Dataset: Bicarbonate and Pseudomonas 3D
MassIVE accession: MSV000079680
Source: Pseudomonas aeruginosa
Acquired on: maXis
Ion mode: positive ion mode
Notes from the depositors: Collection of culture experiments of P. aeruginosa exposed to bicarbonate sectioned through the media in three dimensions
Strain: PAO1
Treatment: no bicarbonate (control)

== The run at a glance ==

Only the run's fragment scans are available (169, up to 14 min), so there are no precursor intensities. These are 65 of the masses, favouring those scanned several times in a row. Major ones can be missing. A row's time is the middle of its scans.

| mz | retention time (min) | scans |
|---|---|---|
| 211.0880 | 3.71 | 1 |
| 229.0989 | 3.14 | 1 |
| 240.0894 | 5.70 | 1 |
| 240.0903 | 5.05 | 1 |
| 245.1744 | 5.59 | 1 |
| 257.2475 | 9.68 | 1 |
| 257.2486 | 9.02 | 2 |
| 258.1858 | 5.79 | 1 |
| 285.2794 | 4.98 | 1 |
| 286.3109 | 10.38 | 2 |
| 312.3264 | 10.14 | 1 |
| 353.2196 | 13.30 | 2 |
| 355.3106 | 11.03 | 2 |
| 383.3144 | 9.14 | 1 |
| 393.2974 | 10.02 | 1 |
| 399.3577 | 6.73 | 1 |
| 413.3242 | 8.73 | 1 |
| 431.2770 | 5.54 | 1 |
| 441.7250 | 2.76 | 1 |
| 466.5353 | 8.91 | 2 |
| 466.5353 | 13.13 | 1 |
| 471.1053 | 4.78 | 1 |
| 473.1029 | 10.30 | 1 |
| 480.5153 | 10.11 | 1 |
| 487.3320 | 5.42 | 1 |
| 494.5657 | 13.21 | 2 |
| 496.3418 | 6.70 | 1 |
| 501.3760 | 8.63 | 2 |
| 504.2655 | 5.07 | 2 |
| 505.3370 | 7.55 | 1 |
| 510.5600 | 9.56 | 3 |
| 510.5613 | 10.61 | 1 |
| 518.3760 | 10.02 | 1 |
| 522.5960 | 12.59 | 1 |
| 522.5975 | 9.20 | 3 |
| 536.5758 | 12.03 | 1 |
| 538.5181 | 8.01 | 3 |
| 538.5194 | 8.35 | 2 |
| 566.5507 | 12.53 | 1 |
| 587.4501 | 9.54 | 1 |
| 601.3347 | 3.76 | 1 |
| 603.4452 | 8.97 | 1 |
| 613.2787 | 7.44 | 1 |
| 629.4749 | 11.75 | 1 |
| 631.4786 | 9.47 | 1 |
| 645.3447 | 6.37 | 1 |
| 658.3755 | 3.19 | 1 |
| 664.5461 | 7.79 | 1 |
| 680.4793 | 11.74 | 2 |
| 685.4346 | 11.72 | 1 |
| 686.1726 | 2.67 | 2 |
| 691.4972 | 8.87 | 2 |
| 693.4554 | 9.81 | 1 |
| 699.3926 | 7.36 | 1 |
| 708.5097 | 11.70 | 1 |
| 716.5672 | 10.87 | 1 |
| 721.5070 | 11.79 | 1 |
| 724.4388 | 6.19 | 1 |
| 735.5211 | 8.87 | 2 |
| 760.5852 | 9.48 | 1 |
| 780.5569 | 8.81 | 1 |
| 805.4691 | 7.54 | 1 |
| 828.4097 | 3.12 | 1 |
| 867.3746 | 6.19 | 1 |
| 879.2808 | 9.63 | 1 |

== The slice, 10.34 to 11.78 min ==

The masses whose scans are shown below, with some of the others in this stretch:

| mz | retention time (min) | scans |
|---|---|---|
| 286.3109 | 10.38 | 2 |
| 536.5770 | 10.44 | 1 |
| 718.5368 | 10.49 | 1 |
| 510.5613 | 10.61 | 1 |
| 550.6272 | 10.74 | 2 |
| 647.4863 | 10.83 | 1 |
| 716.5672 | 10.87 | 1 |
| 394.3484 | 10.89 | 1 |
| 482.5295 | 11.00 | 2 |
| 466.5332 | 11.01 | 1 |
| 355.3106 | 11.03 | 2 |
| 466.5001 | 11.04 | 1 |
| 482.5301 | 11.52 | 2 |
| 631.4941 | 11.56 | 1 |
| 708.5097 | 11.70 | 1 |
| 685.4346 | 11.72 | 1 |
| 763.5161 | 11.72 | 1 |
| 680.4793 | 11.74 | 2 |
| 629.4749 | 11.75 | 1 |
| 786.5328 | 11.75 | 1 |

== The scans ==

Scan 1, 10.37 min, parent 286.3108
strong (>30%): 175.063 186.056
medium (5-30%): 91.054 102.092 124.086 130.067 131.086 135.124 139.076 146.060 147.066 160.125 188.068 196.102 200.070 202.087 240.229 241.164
By mass alone: 102.092 C5H12NO+.

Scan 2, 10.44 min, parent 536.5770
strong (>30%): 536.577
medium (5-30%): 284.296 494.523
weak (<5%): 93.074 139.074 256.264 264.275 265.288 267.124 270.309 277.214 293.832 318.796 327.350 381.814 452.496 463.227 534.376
Best ion formula, uncertain: C36H74NO+.

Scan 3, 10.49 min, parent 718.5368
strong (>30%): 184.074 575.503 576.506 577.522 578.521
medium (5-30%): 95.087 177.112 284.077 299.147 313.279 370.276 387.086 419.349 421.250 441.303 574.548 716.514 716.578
Best ion formula, uncertain: C39H77NO8P+. (p = 0.90). Class: Glycerophospholipids.
Annotated peaks:
  95.087 C7H11+
  419.349 C27H47O3+
  441.303 C24H44NO4P+•
  575.503 C37H67O4+
  576.506 C33H71NO4P+
  577.522 C37H69O4+

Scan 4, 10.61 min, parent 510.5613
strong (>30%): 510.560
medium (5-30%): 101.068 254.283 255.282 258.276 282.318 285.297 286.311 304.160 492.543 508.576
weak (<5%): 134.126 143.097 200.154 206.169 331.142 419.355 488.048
Best ion formula, uncertain: C34H72NO+.

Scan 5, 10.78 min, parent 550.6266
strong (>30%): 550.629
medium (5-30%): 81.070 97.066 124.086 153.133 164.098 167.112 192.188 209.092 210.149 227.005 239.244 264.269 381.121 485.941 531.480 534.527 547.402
Best ion formula, uncertain: C38H80N+. Much of the strong signal is not assigned to this ion.

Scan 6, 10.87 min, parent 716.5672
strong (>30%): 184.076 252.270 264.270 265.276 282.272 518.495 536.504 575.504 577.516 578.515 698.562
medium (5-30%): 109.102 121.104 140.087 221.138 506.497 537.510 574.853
Neutral losses: C6H12O6 to 536.504. By mass alone: 109.102 C8H13+.

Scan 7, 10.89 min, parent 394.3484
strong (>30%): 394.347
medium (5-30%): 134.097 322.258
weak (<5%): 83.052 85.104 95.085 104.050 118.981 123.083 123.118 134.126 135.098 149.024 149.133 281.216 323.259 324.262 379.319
[M+H]+ of C28H43N, probably DODPA, CC(C)(C)CC(C)(C)c1ccc(Nc2ccc(C(C)(C)CC(C)(C)C)cc2)cc1. (p = 0.83).
Annotated peaks:
  95.085 C7H11+
  104.050 C7H6N+
  134.097 C9H12N+
  149.133 C11H17+
  394.347 C28H44N+ precursor
Candidates for C28H43N [M+H]+, with the chance of each:
  DODPA, CC(C)(C)CC(C)(C)c1ccc(Nc2ccc(C(C)(C)CC(C)(C)C)cc2)cc1 (0.83)
  not listed (0.17)

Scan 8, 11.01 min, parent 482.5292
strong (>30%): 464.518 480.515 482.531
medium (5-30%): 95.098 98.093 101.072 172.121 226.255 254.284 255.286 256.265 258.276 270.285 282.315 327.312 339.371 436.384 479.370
Best ion formula, uncertain: C32H68NO+. This scan alone may not settle the call.

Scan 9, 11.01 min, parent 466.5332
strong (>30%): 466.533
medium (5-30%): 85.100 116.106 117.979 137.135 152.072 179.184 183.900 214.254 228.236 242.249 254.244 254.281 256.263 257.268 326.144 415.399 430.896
Best ion formula, uncertain: C32H68N+. This scan alone may not settle the call.

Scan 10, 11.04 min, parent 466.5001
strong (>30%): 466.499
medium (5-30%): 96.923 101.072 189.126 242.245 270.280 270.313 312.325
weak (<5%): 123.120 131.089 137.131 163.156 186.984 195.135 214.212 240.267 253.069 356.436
Best ion formula, uncertain: C31H64NO+. This scan alone may not settle the call.

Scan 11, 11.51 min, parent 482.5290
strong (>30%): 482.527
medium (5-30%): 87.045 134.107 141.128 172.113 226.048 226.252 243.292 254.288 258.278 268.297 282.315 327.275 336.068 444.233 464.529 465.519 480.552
Best ion formula, uncertain: C32H68NO+. This scan alone may not settle the call.

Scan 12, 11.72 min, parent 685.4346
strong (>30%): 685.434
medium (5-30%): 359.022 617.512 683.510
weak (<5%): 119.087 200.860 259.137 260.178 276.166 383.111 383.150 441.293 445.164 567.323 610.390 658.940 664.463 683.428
Best ion formula, uncertain: C42H63NaO4P+. This ion alone may not settle the call.

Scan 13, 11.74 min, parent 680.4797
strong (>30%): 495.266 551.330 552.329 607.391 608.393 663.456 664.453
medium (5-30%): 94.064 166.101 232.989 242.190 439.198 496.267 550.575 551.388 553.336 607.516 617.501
[M+NH4]+ of C42H63O4P; probably Tris(2,4-di-tert-butylphenyl)phosphate, CC(C)(C)c1ccc(OP(=O)(Oc2ccc(C(C)(C)C)cc2C(C)(C)C)Oc2ccc(C(C)(C)C)cc2C(C)(C)C)c(C(C)(C)C)c1 or a near isomer. (p = 0.79). Class: Organic phosphoric acids and derivatives.
Annotated peaks:
  242.190 C17H24N+
  495.266 C30H40O4P+
  551.330 C34H48O4P+
  607.391 C38H56O4P+ (loss of C4H11N)
  663.456 C42H64O4P+ (loss of NH3)
Candidates for C42H63O4P [M+NH4]+, with the chance of each:
  Tris(2,4-di-tert-butylphenyl)phosphate, CC(C)(C)c1ccc(OP(=O)(Oc2ccc(C(C)(C)C)cc2C(C)(C)C)Oc2ccc(C(C)(C)C)cc2C(C)(C)C)c(C(C)(C)C)c1 (0.44)
  not listed (0.56)

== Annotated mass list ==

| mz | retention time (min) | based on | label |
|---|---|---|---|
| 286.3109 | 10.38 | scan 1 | unknown |
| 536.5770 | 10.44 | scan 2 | tentatively C36H74NO+ |
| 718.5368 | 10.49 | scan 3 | tentatively C39H77NO8P+ |
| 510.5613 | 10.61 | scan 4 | tentatively C34H72NO+ |
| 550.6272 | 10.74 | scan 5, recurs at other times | tentatively C38H80N+ (the spectrum may be mixed) (perhaps background, or a peak's tail) |
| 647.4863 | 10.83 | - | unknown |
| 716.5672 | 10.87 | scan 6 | unknown |
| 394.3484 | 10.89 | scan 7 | likely DODPA, C28H43N [M+H]+, usually a lab contaminant |
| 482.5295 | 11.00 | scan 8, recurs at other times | tentatively C32H68NO+ (perhaps background, or a peak's tail) |
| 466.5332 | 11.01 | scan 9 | tentatively C32H68N+ |
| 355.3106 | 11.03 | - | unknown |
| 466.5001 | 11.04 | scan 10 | tentatively C31H64NO+ |
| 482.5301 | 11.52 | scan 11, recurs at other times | tentatively C32H68NO+ (perhaps background, or a peak's tail) |
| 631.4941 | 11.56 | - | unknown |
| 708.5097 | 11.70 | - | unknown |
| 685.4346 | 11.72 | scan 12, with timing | probably [M+Na]+ of the molecule that gives 680.4793 (likely Tris(2,4-di-tert-butylphenyl)phosphate or an isomer), usually a lab contaminant |
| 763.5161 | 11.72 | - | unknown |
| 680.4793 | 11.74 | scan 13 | likely Tris(2,4-di-tert-butylphenyl)phosphate or an isomer, C42H63O4P [M+NH4]+, usually a lab contaminant |
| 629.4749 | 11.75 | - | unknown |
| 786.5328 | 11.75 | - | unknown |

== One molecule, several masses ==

- At 11.74 min, 2 masses probably come from one molecule, likely Tris(2,4-di-tert-butylphenyl)phosphate or an isomer (C42H63O4P), usually a lab contaminant: 680.4793 [M+NH4]+ and 685.4346 [M+Na]+.